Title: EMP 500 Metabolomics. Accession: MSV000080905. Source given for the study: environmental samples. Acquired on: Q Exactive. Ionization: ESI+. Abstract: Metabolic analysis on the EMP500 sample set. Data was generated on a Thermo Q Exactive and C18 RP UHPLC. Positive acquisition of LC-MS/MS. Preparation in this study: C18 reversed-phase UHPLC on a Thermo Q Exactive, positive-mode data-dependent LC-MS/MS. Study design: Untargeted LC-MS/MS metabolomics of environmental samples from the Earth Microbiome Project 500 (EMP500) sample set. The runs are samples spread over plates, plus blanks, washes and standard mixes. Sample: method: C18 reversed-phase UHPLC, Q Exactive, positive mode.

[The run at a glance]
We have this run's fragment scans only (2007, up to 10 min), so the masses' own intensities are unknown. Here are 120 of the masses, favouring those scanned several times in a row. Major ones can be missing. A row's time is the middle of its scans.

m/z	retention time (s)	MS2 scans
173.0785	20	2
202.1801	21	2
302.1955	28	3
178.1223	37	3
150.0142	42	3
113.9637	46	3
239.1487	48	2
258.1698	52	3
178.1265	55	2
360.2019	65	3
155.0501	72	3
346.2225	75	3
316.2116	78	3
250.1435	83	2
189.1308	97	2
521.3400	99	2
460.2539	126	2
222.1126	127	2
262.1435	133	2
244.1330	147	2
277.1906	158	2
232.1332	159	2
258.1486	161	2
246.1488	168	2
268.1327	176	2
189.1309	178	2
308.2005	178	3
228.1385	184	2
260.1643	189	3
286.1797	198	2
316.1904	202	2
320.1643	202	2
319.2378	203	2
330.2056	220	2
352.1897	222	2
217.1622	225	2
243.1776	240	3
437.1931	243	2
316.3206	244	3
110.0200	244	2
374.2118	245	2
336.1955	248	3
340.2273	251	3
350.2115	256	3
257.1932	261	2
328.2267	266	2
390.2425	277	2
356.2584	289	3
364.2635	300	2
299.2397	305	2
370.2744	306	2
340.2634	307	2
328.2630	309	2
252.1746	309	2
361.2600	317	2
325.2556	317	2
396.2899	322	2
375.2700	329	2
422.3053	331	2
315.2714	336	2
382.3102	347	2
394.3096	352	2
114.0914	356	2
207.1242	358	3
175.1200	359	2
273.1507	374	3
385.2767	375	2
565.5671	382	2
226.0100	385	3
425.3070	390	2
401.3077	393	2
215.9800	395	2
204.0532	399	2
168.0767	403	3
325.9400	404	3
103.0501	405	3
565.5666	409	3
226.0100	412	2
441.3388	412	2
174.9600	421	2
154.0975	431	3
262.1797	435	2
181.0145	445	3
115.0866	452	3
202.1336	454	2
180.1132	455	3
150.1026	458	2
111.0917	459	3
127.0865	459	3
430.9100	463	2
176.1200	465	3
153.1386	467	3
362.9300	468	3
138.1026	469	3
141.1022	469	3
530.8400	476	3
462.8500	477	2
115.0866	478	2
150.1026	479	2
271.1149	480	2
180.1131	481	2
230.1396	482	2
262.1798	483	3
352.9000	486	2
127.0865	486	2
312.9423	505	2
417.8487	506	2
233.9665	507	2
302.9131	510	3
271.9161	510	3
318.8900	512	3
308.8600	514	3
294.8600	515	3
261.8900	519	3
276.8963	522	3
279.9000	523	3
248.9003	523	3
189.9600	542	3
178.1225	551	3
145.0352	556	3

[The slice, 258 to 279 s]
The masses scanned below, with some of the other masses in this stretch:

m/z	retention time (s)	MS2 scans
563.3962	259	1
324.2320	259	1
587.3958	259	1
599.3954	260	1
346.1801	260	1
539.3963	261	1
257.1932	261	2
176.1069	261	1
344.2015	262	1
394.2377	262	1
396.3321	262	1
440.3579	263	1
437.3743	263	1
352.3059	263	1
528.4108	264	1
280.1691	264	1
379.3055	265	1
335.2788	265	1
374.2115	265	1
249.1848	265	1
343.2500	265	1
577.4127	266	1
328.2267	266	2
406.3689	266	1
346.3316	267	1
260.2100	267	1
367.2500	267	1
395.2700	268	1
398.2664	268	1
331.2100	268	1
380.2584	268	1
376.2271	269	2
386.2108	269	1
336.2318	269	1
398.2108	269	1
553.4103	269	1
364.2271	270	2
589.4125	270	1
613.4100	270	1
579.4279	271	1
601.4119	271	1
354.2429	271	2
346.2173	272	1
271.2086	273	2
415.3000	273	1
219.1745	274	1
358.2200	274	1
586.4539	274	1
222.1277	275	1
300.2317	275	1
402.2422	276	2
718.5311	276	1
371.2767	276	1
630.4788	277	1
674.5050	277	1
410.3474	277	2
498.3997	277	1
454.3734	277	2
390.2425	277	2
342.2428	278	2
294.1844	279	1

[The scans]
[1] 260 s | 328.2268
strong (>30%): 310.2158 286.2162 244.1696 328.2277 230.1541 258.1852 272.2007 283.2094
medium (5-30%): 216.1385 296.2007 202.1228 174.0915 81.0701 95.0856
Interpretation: Ion formula C21H30NO2+; adduct and structure open. (p = 1.00)

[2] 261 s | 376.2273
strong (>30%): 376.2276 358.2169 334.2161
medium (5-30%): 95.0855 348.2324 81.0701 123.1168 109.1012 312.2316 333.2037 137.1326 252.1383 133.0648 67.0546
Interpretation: Assigned ions: 358.2169 C25H28NO+, 334.2161 C23H28NO+. Ion formula C25H30NO2+; adduct and structure open. (p = 0.98)

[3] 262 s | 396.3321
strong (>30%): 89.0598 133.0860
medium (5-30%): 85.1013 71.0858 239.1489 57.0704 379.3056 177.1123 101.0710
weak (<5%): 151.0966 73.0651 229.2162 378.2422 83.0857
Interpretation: Neutral losses: NH3 to 379.3056. Assigned product ions: 133.0860 C6H13O3+, 89.0598 C4H9O2+, 85.1013 C6H13+, 71.0858 C5H11+. Tentatively 2-[2-[2-[2-(2-decoxyethoxy)ethoxy]ethoxy]ethoxy]ethanol, CCCCCCCCCCOCCOCCOCCOCCOCCO or a related isomer (C20H42O6, [M+NH4]+). (p = 0.53) Class: Organooxygen compounds.

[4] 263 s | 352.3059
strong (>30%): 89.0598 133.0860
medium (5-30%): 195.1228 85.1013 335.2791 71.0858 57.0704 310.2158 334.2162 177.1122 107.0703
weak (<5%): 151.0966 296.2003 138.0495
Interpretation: Neutral losses: NH3 to 335.2791. Tentatively 2-[2-[2-(2-decoxyethoxy)ethoxy]ethoxy]ethanol, CCCCCCCCCCOCCOCCOCCOCCO or a related isomer (C18H38O5, [M+NH4]+). (p = 0.56) Class: Organooxygen compounds.

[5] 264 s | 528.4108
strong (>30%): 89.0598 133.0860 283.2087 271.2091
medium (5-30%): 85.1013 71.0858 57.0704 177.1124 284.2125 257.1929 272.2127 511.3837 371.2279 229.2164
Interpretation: Tentatively CCCCCCCCCCOCCOCCOCCOCCOCCOCCOCCOCCO or a related isomer (C26H54O9, [M+NH4]+). (p = 0.68) Class: Organooxygen compounds.

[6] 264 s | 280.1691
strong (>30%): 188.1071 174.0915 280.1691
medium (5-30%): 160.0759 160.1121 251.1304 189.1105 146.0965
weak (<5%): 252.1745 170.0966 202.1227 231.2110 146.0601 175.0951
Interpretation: Peaks explained: 188.1071 C12H14NO+, 174.0915 C11H12NO+, 160.0759 C10H10NO+. Ion formula C19H22NO+; adduct and structure open. (p = 1.00)

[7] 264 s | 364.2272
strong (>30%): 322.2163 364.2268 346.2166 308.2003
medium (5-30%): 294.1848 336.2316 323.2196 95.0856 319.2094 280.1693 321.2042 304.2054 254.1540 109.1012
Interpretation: Ion formula C24H30NO2+; adduct and structure open. (p = 0.99)

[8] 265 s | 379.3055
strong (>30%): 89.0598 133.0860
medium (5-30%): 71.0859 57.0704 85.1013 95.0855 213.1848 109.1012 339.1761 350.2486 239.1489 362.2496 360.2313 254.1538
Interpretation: Elutes with scan 3, and together they fit one molecule, C20H42O6, as [M+NH4]+ there and [M+H]+ here. That would make the ion C20H43O6+.
Possible structures for C20H42O6 [M+H]+ (probability):
  20% 2-[2-[2-[2-(2-decoxyethoxy)ethoxy]ethoxy]ethoxy]ethanol, CCCCCCCCCCOCCOCCOCCOCCOCCO
  7% CCCCCCCC(C)COCCOCCOCCOCCOCCO
  6% CCCCCCC(C)CCOCCOCCOCCOCCOCCO
  5% CCCCCC(C)CCCOCCOCCOCCOCCOCCO
  4% CCC(C)CCCCCCOCCOCCOCCOCCOCCO
  58% other

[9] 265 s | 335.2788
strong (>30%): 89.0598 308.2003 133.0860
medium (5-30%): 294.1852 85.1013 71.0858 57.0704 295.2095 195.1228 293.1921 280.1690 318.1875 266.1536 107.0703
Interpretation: Elutes with scan 4, and the two masses fit one molecule, C18H38O5, as [M+NH4]+ there and [M+H]+ here. Tentatively 2-[2-[2-(2-decoxyethoxy)ethoxy]ethoxy]ethanol, CCCCCCCCCCOCCOCCOCCOCCO or a related isomer (C18H38O5, [M+H]+). (p = 0.63) Class: Organooxygen compounds.

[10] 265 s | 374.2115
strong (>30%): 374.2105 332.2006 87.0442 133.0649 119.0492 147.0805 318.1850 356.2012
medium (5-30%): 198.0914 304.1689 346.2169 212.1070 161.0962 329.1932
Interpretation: Peaks explained: 332.2006 C23H26NO+, 133.0649 C9H9O+, 119.0492 C8H7O+, 87.0442 C4H7O2+. Tentative composition C25H28NO2+. (p = 0.83)

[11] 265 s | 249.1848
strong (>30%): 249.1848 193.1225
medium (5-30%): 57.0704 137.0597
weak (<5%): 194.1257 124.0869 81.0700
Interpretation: Neutral losses: C4H8 to 193.1225. [M+H]+ of C16H24O2, probably 3',5'-Bis(tert-butyl)-4'-hydroxyacetophenone, CC(=O)c1cc(C(C)(C)C)c(O)c(C(C)(C)C)c1. (p = 0.71).
Possible structures for C16H24O2 [M+H]+ (probability):
  71% 3',5'-Bis(tert-butyl)-4'-hydroxyacetophenone, CC(=O)c1cc(C(C)(C)C)c(O)c(C(C)(C)C)c1
  6% methyl 3,5-ditert-butylbenzoate, COC(=O)c1cc(C(C)(C)C)cc(C(C)(C)C)c1
  4% 3,5-ditert-butyl-2-methoxybenzaldehyde, COc1c(C=O)cc(C(C)(C)C)cc1C(C)(C)C
  19% other

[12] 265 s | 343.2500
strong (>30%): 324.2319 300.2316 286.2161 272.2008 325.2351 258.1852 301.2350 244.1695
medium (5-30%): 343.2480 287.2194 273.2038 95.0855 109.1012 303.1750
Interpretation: By mass alone: 109.1012 C8H13+, 95.0855 C7H11+. No formula scored well. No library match.

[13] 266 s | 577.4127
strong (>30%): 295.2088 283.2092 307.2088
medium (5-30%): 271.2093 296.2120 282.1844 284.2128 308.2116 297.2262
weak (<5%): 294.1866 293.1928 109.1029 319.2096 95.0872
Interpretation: Tentative composition C30H58NO9+. What was isolated is the M+1 isotope of that ion.

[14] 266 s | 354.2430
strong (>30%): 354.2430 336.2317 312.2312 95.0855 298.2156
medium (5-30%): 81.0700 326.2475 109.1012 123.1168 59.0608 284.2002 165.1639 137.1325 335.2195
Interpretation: Ion formula C23H32NO2+; adduct and structure open. (p = 1.00)

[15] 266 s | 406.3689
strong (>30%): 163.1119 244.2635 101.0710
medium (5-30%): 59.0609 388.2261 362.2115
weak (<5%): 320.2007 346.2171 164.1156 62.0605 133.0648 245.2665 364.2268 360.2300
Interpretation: By mass alone: 163.1119 C11H15O+, 101.0710 C4H9N2O+, 59.0609 C2H7N2+. No formula scored well. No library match.

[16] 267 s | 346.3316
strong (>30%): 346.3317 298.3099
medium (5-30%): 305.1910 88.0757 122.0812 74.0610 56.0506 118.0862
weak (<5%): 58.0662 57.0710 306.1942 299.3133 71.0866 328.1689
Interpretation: Ion formula C20H44NO3+; adduct and structure open. A better scan would help confirm this. (p = 0.95)

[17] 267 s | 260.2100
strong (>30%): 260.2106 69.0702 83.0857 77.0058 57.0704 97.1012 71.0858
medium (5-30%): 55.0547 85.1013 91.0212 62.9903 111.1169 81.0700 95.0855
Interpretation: By mass alone: 97.1012 C7H13+, 83.0857 C6H11+, 71.0858 C5H11+, 69.0702 C5H9+, 57.0704 C4H9+. No formula scored well. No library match.

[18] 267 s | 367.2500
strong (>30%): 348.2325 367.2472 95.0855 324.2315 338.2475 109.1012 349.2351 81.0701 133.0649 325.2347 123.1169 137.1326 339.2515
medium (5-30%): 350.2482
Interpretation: Tentative composition C21H35O5+. A better scan would help confirm this.

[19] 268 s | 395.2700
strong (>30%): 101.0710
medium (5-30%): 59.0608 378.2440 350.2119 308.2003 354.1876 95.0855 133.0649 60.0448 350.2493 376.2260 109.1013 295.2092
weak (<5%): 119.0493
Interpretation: Ion formula C25H35N2O2+; adduct and structure open. This ion alone may not settle the call. (p = 0.92)

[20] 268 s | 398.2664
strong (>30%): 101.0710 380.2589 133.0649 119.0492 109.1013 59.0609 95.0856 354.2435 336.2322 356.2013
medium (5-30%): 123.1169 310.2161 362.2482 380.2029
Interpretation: By mass alone: 123.1169 C9H15+, 109.1013 C8H13+, 101.0710 C4H9N2O+, 95.0856 C7H11+, 59.0609 C2H7N2+. No formula scored well. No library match.

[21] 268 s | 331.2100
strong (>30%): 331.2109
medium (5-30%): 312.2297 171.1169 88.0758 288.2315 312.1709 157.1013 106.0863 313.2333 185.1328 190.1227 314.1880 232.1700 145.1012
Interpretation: By mass alone: 171.1169 C13H15+, 157.1013 C12H13+, 145.1012 C11H13+, 106.0863 C4H12NO2+, 88.0758 C4H10NO+. No formula scored well. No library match.

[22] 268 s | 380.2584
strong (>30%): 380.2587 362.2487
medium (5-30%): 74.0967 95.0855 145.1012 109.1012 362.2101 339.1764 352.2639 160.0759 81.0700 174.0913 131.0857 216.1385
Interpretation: Neutral losses: H2O to 362.2487, CO to 352.2639. Tentative composition C25H34NO2+. A better scan would help confirm this. (p = 0.85)

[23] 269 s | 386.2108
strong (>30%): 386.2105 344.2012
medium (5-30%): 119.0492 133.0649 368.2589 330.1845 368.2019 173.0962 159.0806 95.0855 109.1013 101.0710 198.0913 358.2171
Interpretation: Neutral losses: CO to 358.2171, C2H2O to 344.2012. By mass alone: 109.1013 C8H13+, 95.0855 C7H11+. Tentative formulas, best first: C26H28NO2+, score 0.51; C18H32N3O4S+, score 0.49. Top candidate: [M+H]+ of C26H27NO2. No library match.

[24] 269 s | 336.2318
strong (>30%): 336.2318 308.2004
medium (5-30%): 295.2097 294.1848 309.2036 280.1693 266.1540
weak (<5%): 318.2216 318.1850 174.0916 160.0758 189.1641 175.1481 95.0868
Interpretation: Neutral losses: H2O to 318.2216, C2H4 to 308.2004, C3H6 to 294.1848, C4H8 to 280.1693. Tentative composition C23H30NO+. (p = 0.86)

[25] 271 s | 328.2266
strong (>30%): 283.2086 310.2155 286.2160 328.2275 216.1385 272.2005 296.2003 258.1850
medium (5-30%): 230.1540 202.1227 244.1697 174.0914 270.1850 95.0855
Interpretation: Neutral losses: H2O to 310.2155, CH4O to 296.2003, C2H2O to 286.2160. Likely formula C21H29NO2 ([M+H]+, ion C21H30NO2+). A better scan would help confirm this. (p = 0.71)

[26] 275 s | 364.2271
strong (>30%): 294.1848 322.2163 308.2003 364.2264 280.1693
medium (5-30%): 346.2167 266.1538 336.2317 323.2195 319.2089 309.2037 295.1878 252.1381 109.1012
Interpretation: Ion formula C24H30NO2+; adduct and structure open. (p = 0.99)

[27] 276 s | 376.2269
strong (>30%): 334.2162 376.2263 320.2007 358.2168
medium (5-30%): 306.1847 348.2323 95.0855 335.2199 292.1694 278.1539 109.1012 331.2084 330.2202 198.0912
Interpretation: Ion formula C25H30NO2+; adduct and structure open. (p = 0.98)

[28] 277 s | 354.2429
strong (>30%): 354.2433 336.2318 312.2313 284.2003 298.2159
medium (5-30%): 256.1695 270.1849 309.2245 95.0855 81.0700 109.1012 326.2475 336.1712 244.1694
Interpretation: Ion formula C23H32NO2+; adduct and structure open. (p = 1.00)

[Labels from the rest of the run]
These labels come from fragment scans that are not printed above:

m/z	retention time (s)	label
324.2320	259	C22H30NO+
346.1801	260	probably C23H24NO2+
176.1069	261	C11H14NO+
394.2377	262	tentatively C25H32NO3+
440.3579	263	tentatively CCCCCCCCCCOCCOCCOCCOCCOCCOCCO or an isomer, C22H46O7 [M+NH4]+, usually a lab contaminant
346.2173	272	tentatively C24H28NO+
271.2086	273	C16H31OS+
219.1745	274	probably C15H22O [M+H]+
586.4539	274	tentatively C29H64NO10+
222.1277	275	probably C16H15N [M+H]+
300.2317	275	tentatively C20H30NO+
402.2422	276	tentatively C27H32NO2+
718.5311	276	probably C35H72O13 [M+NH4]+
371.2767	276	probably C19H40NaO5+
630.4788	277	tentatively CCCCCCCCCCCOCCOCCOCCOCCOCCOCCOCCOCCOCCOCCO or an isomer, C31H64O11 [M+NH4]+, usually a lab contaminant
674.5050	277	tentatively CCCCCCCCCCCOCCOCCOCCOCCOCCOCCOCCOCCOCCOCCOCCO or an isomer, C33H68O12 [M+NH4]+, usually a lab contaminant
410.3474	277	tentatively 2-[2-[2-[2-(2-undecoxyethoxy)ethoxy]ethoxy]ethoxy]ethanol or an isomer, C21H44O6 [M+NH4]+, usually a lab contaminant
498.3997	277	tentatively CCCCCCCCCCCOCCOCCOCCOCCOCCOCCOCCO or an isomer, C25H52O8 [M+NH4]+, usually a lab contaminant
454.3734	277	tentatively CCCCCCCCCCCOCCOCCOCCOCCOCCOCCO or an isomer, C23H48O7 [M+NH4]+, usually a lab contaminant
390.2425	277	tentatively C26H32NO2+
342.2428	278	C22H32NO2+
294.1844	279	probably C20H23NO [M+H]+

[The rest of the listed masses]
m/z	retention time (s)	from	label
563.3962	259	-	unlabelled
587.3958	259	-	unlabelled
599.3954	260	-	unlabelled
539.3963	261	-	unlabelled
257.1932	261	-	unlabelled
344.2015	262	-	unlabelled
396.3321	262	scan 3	tentatively 2-[2-[2-[2-(2-decoxyethoxy)ethoxy]ethoxy]ethoxy]ethanol or an isomer, C20H42O6 [M+NH4]+, usually a lab contaminant
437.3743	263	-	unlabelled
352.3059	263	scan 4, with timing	probably [M+NH4]+ of the molecule that gives 335.2788 (C18H38O5), usually a lab contaminant
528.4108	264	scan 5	tentatively CCCCCCCCCCOCCOCCOCCOCCOCCOCCOCCOCCO or an isomer, C26H54O9 [M+NH4]+, usually a lab contaminant
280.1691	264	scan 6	C19H22NO+
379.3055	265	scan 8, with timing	probably [M+H]+ of the molecule that gives 396.3321 (C20H42O6), usually a lab contaminant
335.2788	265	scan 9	tentatively 2-[2-[2-(2-decoxyethoxy)ethoxy]ethoxy]ethanol or an isomer, C18H38O5 [M+H]+, usually a lab contaminant
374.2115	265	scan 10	tentatively C25H28NO2+
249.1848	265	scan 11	likely 3',5'-Bis(tert-butyl)-4'-hydroxyacetophenone, C16H24O2 [M+H]+, usually a lab contaminant
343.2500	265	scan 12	unlabelled
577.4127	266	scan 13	perhaps an isotope peak of C30H58NO9+
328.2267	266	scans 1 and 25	probably C21H29NO2 [M+H]+
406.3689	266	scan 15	unlabelled
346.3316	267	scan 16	probably C20H44NO3+
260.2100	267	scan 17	unlabelled
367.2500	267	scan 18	tentatively C21H35O5+
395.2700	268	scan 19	probably C25H35N2O2+
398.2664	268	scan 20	unlabelled
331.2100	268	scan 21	unlabelled
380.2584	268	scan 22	tentatively C25H34NO2+
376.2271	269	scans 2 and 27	C25H30NO2+
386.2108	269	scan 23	unlabelled
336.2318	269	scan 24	tentatively C23H30NO+
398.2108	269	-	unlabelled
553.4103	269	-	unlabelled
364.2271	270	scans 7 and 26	C24H30NO2+
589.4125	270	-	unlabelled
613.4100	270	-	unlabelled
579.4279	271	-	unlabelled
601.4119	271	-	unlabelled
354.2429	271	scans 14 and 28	C23H32NO2+
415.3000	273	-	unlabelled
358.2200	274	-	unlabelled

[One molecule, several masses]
- At 262 s, 2 masses probably come from one molecule, tentatively 2-[2-[2-[2-(2-decoxyethoxy)ethoxy]ethoxy]ethoxy]ethanol or an isomer (C20H42O6), usually a lab contaminant: 396.3321 [M+NH4]+ and 379.3055 [M+H]+.
- At 265 s, 2 masses probably come from one molecule, tentatively 2-[2-[2-(2-decoxyethoxy)ethoxy]ethoxy]ethanol or an isomer (C18H38O5), usually a lab contaminant: 335.2788 [M+H]+ and 352.3059 [M+NH4]+.